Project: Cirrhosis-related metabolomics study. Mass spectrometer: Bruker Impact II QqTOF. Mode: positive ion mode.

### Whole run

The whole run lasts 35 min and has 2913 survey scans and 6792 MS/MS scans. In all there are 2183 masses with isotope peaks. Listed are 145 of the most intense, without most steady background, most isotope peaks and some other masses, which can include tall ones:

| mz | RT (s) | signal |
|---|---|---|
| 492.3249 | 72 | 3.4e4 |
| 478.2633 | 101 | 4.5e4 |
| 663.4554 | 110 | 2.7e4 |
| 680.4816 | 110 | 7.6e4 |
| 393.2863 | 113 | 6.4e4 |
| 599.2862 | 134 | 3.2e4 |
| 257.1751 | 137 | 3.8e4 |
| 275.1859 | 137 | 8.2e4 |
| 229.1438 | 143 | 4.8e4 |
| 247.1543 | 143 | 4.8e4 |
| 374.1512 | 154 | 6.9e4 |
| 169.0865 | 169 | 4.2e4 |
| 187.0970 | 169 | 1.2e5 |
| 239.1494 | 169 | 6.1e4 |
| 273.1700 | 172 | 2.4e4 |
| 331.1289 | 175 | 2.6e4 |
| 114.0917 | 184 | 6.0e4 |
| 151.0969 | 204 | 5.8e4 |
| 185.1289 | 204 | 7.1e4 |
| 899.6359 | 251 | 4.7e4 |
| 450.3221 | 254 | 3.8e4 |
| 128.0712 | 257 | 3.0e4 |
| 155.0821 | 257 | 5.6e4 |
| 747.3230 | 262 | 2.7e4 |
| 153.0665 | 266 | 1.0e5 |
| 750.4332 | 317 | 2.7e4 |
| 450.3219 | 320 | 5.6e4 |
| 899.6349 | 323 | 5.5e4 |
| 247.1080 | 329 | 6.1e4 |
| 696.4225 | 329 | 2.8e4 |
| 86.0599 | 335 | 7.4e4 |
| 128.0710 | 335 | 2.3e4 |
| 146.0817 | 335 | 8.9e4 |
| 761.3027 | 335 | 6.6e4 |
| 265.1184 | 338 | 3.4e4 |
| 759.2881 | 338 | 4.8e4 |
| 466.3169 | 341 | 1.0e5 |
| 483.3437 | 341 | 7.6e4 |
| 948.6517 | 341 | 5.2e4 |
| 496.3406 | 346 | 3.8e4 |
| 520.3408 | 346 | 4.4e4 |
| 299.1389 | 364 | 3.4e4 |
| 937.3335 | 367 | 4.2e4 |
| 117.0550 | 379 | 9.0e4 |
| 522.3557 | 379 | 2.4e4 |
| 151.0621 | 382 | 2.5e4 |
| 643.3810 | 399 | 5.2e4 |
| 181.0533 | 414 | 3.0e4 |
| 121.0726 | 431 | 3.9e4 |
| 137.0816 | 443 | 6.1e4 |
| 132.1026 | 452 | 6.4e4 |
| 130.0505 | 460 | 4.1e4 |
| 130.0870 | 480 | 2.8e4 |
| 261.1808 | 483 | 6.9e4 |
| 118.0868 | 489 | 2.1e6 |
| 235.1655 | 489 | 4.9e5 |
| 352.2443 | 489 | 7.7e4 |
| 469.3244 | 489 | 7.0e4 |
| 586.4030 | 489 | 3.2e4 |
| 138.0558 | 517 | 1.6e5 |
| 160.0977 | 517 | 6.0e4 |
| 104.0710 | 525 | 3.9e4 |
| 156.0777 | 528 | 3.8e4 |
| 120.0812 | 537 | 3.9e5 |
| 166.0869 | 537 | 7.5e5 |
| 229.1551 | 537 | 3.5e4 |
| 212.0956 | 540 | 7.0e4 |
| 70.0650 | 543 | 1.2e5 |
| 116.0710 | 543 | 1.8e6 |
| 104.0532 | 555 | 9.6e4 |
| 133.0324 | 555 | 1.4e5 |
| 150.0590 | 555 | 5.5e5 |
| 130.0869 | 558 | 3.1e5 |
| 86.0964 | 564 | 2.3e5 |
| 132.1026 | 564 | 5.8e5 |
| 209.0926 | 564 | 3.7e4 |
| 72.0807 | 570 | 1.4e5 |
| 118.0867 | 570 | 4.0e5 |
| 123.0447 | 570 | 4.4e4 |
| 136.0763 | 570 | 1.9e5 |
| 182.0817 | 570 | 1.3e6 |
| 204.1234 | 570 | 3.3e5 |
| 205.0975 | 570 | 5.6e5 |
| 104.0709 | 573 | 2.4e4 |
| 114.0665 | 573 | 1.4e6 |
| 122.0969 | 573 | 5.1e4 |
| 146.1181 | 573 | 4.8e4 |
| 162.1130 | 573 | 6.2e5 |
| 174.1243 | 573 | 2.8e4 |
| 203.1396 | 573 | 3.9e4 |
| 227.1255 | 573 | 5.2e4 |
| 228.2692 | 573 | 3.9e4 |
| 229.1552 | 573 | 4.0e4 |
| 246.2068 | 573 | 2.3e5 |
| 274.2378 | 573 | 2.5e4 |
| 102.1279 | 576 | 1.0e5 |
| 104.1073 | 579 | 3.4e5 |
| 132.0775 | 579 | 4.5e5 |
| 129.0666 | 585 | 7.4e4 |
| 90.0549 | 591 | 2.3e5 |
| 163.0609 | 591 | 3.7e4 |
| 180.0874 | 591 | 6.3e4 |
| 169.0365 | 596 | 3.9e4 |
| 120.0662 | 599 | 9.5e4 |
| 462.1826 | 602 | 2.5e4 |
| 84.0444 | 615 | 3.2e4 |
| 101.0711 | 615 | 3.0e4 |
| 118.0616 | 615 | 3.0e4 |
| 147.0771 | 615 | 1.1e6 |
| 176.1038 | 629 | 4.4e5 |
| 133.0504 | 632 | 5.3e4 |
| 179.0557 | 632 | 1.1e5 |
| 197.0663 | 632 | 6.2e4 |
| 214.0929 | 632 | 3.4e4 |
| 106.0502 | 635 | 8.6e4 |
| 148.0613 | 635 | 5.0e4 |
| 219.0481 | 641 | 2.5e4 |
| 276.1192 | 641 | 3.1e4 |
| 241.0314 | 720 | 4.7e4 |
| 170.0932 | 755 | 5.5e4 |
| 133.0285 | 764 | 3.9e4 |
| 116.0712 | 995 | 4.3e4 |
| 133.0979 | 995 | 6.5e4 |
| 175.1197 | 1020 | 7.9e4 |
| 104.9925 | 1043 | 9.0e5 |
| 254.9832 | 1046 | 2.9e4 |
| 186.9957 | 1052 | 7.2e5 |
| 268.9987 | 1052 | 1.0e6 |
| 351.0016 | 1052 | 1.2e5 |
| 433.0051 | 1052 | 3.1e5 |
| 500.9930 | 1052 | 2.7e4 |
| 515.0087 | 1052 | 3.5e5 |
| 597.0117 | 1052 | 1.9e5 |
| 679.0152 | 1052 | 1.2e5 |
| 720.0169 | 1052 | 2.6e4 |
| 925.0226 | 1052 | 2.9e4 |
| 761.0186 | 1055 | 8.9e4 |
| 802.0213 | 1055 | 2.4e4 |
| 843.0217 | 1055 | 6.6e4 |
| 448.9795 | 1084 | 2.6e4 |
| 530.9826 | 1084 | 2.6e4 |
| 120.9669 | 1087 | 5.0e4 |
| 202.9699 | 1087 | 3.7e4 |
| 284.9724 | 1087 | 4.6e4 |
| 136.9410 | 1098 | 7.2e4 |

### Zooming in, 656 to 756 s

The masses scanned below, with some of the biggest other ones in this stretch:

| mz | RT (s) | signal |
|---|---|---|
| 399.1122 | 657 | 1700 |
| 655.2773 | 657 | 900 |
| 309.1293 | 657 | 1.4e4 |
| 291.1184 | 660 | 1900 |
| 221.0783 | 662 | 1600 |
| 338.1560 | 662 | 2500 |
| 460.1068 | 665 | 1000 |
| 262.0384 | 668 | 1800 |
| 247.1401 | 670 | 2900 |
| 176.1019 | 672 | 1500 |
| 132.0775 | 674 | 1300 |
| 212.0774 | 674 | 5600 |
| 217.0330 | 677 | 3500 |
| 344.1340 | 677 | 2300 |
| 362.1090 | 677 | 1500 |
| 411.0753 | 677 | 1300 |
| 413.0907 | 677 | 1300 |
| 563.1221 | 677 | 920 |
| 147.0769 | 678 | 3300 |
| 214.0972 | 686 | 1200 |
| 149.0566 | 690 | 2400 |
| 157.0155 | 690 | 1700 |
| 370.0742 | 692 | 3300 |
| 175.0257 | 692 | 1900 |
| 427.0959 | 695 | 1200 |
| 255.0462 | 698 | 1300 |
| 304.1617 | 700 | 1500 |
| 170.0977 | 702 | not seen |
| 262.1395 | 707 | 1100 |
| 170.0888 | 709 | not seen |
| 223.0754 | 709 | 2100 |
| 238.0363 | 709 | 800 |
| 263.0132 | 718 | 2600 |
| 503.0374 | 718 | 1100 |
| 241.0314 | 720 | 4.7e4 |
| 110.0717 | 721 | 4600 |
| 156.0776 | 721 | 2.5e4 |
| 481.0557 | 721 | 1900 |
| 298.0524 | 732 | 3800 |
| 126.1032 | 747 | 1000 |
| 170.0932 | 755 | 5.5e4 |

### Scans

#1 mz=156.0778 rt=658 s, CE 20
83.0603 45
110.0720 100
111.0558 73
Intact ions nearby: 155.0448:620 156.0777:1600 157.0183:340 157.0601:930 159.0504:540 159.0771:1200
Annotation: C6H10N3O2+; most likely C6H9N3O2 as [M+H]+. No structure assigned.
Fragment ions:
111.0558 = C5H7N2O+
110.0720 = C5H8N3+
83.0603 = C4H7N2+
Chance of each structure for C6H9N3O2 [M+H]+:
32% histidine, NC(Cc1c[nH]cn1)C(=O)O
6% 2-amino-1,3-diazabicyclo[3.2.0]hept-2-ene-7-carboxylic acid, NC1=NCC2CC(C(=O)O)N12
62% something else

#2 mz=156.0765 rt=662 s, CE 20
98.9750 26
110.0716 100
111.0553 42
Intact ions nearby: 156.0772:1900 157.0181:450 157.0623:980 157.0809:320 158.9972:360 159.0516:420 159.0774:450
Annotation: C6H10N3O2+; most likely C6H9N3O2 as [M+H]+. No structure assigned.
Fragment ions:
111.0553 = C5H7N2O+
110.0716 = C5H8N3+
Chance of each structure for C6H9N3O2 [M+H]+:
32% histidine, NC(Cc1c[nH]cn1)C(=O)O
5% 2-amino-2-(1-methylimidazol-2-yl)acetic acid, Cn1ccnc1C(N)C(=O)O
63% something else

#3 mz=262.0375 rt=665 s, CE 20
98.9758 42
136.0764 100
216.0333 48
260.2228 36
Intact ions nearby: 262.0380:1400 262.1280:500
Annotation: [M+H]+ of C9H11NO6S, probably tyrosine O-sulfate, NC(Cc1ccc(OS(=O)(=O)O)cc1)C(=O)O. Likely class: Carboxylic acids and derivatives.
Fragment ions:
216.0333 = C8H10NO4S+
136.0764 = C8H10NO+ tyrosine immonium
98.9758 = H3O4S+
Chance of each structure for C9H11NO6S [M+H]+:
73% tyrosine O-sulfate, NC(Cc1ccc(OS(=O)(=O)O)cc1)C(=O)O
27% something else

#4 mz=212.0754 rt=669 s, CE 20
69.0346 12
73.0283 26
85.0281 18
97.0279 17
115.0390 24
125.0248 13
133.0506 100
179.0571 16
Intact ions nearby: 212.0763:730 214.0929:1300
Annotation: Best ion formula, uncertain: C6H14NO7+.
Fragment ions:
133.0506 = C5H9O4+
115.0390 = C5H7O3+
97.0279 = C5H5O2+
85.0281 = C4H5O2+
73.0283 = C3H5O2+
69.0346 = C4H5O+

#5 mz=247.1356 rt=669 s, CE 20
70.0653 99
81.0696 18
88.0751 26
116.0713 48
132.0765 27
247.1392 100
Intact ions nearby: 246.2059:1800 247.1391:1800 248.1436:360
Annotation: Low-mass fragments fit 88.0751 C4H10NO+.

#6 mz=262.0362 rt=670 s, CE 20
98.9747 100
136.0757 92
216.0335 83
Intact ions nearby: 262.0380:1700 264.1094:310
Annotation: [M+H]+ of C9H11NO6S, probably tyrosine O-sulfate, NC(Cc1ccc(OS(=O)(=O)O)cc1)C(=O)O. Likely class: Carboxylic acids and derivatives.
Fragment ions:
216.0335 = C8H10NO4S+
136.0757 = C8H10NO+ tyrosine immonium
98.9747 = H3O4S+
Chance of each structure for C9H11NO6S [M+H]+:
73% tyrosine O-sulfate, NC(Cc1ccc(OS(=O)(=O)O)cc1)C(=O)O
27% something else

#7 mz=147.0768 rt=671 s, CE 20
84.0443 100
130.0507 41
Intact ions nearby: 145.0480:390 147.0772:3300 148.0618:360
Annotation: C5H11N2O3+; most likely C5H10N2O3 as [M+H]+. No structure assigned.
Fragment ions:
130.0507 = C5H8NO3+
84.0443 = C4H6NO+
Chance of each structure for C5H10N2O3 [M+H]+:
44% Glutamine, NC(=O)CCC(N)C(=O)O
56% something else

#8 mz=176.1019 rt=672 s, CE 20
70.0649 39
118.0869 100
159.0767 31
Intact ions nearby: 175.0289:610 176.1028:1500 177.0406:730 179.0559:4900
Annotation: Best ion formula, uncertain: C6H14N3O3+.
Fragment ions:
159.0767 = C6H11N2O3+
118.0869 = C5H12NO2+
70.0649 = C4H8N+
Chance of each structure for C6H13N3O3 [M+H]+:
27% Citrulline, NC(=O)NCCCC(N)C(=O)O
73% something else

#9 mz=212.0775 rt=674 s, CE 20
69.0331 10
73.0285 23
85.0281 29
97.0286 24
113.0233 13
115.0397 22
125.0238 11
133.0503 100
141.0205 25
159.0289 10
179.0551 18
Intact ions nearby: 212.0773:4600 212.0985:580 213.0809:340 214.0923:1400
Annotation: The ion is C6H14NO7+. Likely class: Organooxygen compounds.
Fragment ions:
159.0289 = C6H7O5+
133.0503 = C5H9O4+
115.0397 = C5H7O3+
113.0233 = C5H5O3+
97.0286 = C5H5O2+
85.0281 = C4H5O2+
73.0285 = C3H5O2+
69.0331 = C4H5O+

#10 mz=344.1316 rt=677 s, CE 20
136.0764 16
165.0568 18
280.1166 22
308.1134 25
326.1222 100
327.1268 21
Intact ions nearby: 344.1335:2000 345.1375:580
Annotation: C15H22NO8+; most likely C15H21NO8 as [M+H]+. No structure assigned. Likely class: Carboxylic acids and derivatives.
Fragment ions:
326.1222 = C15H20NO7+
308.1134 = C15H18NO6+
165.0568 = C9H9O3+
136.0764 = C8H10NO+
Chance of each structure for C15H21NO8 [M+H]+:
15% N-(1-deoxy-fructopyranos-1-yl)-tyrosine betaine, O=C(O)C(Cc1ccc(O)cc1)NCC1(O)OCC(O)C(O)C1O
11% N-Fructosyl tyrosine, O=C(O)C(Cc1ccc(O)cc1)NCC1(O)OC(CO)C(O)C1O
3% O=C(O)C(Cc1ccc(O)cc1)NCC(=O)C(O)C(O)C(O)CO
71% something else

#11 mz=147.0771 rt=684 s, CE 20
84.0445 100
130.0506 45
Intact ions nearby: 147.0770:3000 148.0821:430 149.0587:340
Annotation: C5H11N2O3+; most likely C5H10N2O3 as [M+H]+. No structure assigned.
Fragment ions:
130.0506 = C5H8NO3+
84.0445 = C4H6NO+
Chance of each structure for C5H10N2O3 [M+H]+:
44% Glutamine, NC(=O)CCC(N)C(=O)O
56% something else

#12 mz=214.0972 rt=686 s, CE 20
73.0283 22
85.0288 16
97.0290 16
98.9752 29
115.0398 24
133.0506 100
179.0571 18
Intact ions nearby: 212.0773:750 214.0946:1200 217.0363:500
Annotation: Not annotated.

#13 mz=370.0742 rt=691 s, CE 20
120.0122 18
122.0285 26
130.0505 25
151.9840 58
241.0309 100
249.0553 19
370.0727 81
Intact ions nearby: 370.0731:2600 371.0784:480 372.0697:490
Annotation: Mass differences fit C5H7NO3 to 241.0309. Low-mass fragments fit 130.0505 C5H8NO3+. Formula candidates: C11H20N3O7S2+ 0.50.

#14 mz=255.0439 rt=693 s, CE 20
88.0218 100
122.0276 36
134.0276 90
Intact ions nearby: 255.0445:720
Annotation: C10H11N2O4S+; most likely C10H10N2O4S as [M+H]+. No structure assigned. Likely class: Carboxylic acids and derivatives.
Fragment ions:
134.0276 = C4H8NO2S+
88.0218 = C3H6NS+

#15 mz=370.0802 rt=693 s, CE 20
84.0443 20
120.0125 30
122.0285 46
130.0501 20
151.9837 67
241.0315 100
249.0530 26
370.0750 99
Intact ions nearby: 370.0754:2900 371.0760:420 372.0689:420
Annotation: Formula candidates: C10H23NNaO8P2+ 0.12.

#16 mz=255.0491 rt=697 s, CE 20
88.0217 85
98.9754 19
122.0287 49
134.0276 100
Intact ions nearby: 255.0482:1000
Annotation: Tentatively Djenkolic Acid, NC(CSCSCC(N)C(=O)O)C(=O)O or a related isomer (C7H14N2O4S2, [M+H]+).
Fragment ions:
134.0276 = C4H8NO2S+
122.0287 = C3H8NO2S+
98.9754 = H3O4S+
88.0217 = C3H6NS+
Chance of each structure for C7H14N2O4S2 [M+H]+:
45% Djenkolic Acid, NC(CSCSCC(N)C(=O)O)C(=O)O
24% NC(CCSSCC(N)C(=O)O)C(=O)O
8% O=C(O)C(CS)NCNC(CS)C(=O)O
4% CC(SSCC(N)C(=O)O)C(N)C(=O)O
3% O=C(O)CSCNCNCSCC(=O)O
16% something else

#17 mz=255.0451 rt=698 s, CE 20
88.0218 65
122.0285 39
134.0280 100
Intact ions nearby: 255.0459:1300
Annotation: Tentatively Djenkolic Acid, NC(CSCSCC(N)C(=O)O)C(=O)O or a related isomer (C7H14N2O4S2, [M+H]+). Likely class: Carboxylic acids and derivatives.
Fragment ions:
134.0280 = C4H8NO2S+
122.0285 = C3H8NO2S+
88.0218 = C3H6NS+
Chance of each structure for C7H14N2O4S2 [M+H]+:
46% Djenkolic Acid, NC(CSCSCC(N)C(=O)O)C(=O)O
24% NC(CCSSCC(N)C(=O)O)C(=O)O
8% O=C(O)C(CS)NCNC(CS)C(=O)O
4% CC(SSCC(N)C(=O)O)C(N)C(=O)O
3% O=C(O)CSCNCNCSCC(=O)O
15% something else

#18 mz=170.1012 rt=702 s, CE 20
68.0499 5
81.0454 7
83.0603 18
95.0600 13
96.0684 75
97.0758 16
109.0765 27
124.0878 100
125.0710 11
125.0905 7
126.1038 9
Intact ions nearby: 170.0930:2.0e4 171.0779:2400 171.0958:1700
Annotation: Not annotated.

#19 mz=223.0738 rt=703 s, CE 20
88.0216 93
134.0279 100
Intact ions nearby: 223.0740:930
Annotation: [M+H]+ of C7H14N2O4S, probably Cystathionine, NC(CCSCC(N)C(=O)O)C(=O)O. Likely class: Carboxylic acids and derivatives.
Fragment ions:
134.0279 = C4H8NO2S+
88.0216 = C3H6NS+
Chance of each structure for C7H14N2O4S [M+H]+:
90% Cystathionine, NC(CCSCC(N)C(=O)O)C(=O)O
10% something else

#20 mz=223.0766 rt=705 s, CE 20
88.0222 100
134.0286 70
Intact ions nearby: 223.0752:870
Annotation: [M+H]+ of C7H14N2O4S, probably Cystathionine, NC(CCSCC(N)C(=O)O)C(=O)O. Likely class: Carboxylic acids and derivatives.
Fragment ions:
134.0286 = C4H8NO2S+
88.0222 = C3H6NS+
Chance of each structure for C7H14N2O4S [M+H]+:
90% Cystathionine, NC(CCSCC(N)C(=O)O)C(=O)O
10% something else

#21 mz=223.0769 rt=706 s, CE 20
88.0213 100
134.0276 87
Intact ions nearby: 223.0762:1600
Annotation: [M+H]+ of C7H14N2O4S, probably Cystathionine, NC(CCSCC(N)C(=O)O)C(=O)O. Likely class: Carboxylic acids and derivatives. This scan alone may not settle the call.
Fragment ions:
134.0276 = C4H8NO2S+
88.0213 = C3H6NS+
Chance of each structure for C7H14N2O4S [M+H]+:
82% Cystathionine, NC(CCSCC(N)C(=O)O)C(=O)O
18% something else

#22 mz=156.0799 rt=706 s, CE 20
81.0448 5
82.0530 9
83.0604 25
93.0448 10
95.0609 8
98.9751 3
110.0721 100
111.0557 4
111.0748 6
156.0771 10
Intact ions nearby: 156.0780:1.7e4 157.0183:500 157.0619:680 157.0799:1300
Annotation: Tentatively histidine, NC(Cc1c[nH]cn1)C(=O)O or a related isomer (C6H9N3O2, [M+H]+).
Fragment ions:
156.0771 = precursor
111.0557 = C5H7N2O+
110.0721 = C5H8N3+
95.0609 = C5H7N2+
93.0448 = C5H5N2+
83.0604 = C4H7N2+
81.0448 = C4H5N2+
Chance of each structure for C6H9N3O2 [M+H]+:
30% histidine, NC(Cc1c[nH]cn1)C(=O)O
4% 3-Imidazolyl-alanine, NC(Cc1ncc[nH]1)C(=O)O
66% something else

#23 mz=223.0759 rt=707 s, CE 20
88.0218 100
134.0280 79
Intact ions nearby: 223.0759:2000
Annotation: [M+H]+ of C7H14N2O4S, probably Cystathionine, NC(CCSCC(N)C(=O)O)C(=O)O. Likely class: Carboxylic acids and derivatives.
Fragment ions:
134.0280 = C4H8NO2S+
88.0218 = C3H6NS+
Chance of each structure for C7H14N2O4S [M+H]+:
90% Cystathionine, NC(CCSCC(N)C(=O)O)C(=O)O
10% something else

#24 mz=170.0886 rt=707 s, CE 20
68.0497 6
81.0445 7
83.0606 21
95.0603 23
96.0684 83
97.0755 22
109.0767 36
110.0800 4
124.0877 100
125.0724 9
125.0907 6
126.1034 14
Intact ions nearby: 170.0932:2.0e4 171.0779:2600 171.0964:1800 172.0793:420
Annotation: Low-mass fragments fit 109.0767 C6H9N2+.

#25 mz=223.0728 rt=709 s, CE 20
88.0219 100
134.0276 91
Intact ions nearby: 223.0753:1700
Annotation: [M+H]+ of C7H14N2O4S, probably Cystathionine, NC(CCSCC(N)C(=O)O)C(=O)O. Likely class: Carboxylic acids and derivatives.
Fragment ions:
134.0276 = C4H8NO2S+
88.0219 = C3H6NS+
Chance of each structure for C7H14N2O4S [M+H]+:
90% Cystathionine, NC(CCSCC(N)C(=O)O)C(=O)O
10% something else

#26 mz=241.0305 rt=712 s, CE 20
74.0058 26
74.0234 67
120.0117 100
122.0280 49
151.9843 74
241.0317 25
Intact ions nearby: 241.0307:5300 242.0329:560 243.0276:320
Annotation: Cystine, C6H12N2O4S2, [M+H]+, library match (level 2). SMILES NC(CSSCC(N)C(=O)O)C(=O)O.
Fragment ions:
241.0317 = precursor
151.9843 = C3H6NO2S2+
122.0280 = C3H8NO2S+
120.0117 = C3H6NO2S+
74.0234 = C2H4NO2+
74.0058 = C2H4NS+

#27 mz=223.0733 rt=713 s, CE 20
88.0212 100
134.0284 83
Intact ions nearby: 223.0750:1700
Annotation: [M+H]+ of C7H14N2O4S, probably Cystathionine, NC(CCSCC(N)C(=O)O)C(=O)O. Likely class: Carboxylic acids and derivatives.
Fragment ions:
134.0284 = C4H8NO2S+
88.0212 = C3H6NS+
Chance of each structure for C7H14N2O4S [M+H]+:
90% Cystathionine, NC(CCSCC(N)C(=O)O)C(=O)O
10% something else

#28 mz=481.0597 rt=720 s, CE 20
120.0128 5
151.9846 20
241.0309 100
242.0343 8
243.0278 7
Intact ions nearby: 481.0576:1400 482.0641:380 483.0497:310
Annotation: Elutes with scan 26, and together they fit one molecule, C6H12N2O4S2, as [M+H]+ there and [2M+H]+ here. From this scan alone: Possibly a dimer of the ion at 241.0309. Formula candidates: C16H21N2O11S2+ 0.33.

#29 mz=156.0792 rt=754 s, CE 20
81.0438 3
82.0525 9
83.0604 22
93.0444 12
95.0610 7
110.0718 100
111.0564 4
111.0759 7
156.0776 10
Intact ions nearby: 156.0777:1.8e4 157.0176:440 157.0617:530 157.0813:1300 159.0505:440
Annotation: Tentatively histidine, NC(Cc1c[nH]cn1)C(=O)O or a related isomer (C6H9N3O2, [M+H]+). Likely class: Carboxylic acids and derivatives.
Fragment ions:
156.0776 = precursor
110.0718 = C5H8N3+
95.0610 = C5H7N2+
93.0444 = C5H5N2+
83.0604 = C4H7N2+
Chance of each structure for C6H9N3O2 [M+H]+:
30% histidine, NC(Cc1c[nH]cn1)C(=O)O
4% 3-Imidazolyl-alanine, NC(Cc1ncc[nH]1)C(=O)O
66% something else

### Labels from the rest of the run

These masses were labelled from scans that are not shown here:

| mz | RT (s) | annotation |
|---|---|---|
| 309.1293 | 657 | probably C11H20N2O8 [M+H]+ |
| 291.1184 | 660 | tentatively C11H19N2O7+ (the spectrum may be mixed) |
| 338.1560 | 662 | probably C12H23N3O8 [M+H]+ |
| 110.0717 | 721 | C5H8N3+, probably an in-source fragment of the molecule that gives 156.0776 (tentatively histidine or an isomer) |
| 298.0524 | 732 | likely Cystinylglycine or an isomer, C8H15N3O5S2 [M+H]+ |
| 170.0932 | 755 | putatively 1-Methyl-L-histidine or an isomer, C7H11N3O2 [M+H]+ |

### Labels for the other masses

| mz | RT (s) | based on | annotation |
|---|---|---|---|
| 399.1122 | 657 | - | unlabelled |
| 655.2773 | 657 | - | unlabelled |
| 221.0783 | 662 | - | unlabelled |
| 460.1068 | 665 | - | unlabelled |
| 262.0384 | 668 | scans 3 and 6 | likely tyrosine O-sulfate, C9H11NO6S [M+H]+ |
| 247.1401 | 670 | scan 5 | unlabelled |
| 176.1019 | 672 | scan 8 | tentatively C6H14N3O3+ |
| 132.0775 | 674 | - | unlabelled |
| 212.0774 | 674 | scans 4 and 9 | tentatively C6H14NO7+, which with 217.0330 and 411.0753 fits [M+NH4]+ of C6H10O7 |
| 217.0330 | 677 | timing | probably [M+Na]+ of the molecule that gives 212.0774 (tentatively C6H10O7) |
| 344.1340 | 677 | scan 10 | probably C15H21NO8 [M+H]+ |
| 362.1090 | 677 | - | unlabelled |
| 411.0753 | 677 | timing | probably [2M+Na]+ of the molecule that gives 212.0774 (tentatively C6H10O7) |
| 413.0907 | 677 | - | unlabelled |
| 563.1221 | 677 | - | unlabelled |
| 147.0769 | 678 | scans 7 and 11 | probably C5H10N2O3 [M+H]+ |
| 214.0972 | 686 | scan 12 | unlabelled |
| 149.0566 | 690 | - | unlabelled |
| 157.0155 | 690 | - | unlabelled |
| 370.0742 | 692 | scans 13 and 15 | unlabelled |
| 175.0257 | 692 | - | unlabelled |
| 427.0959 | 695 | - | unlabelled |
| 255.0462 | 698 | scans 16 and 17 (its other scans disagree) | tentatively Djenkolic Acid or an isomer, C7H14N2O4S2 [M+H]+ |
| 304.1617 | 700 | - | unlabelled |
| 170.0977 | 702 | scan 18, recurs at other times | unlabelled (perhaps background, or a peak's tail) |
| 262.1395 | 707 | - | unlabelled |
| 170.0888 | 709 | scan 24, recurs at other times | unlabelled (perhaps background, or a peak's tail) |
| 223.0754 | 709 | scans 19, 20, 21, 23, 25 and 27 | likely Cystathionine, C7H14N2O4S [M+H]+ |
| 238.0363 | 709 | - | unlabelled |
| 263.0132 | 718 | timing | probably [M+Na]+ of the molecule that gives 241.0314 (putatively Cystine) |
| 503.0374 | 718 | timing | probably [2M+Na]+ of the molecule that gives 241.0314 (putatively Cystine) |
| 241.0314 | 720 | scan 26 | putatively Cystine, C6H12N2O4S2 [M+H]+ |
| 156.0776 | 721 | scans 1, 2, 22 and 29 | tentatively histidine or an isomer, C6H9N3O2 [M+H]+ |
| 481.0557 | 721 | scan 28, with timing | probably [2M+H]+ of the molecule that gives 241.0314 (putatively Cystine) |
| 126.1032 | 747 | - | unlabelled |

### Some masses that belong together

- At 674 s, 3 masses probably come from one molecule, C6H10O7: 212.0774 [M+NH4]+, 217.0330 [M+Na]+ and 411.0753 [2M+Na]+.
- At 720 s, 4 masses probably come from one molecule, putatively Cystine (C6H12N2O4S2): 241.0314 [M+H]+, 263.0132 [M+Na]+, 481.0557 [2M+H]+ and 503.0374 [2M+Na]+.
- At 721 s, 2 masses probably come from one molecule, tentatively histidine or an isomer (C6H9N3O2): 156.0776 [M+H]+ and 110.0717 fragment.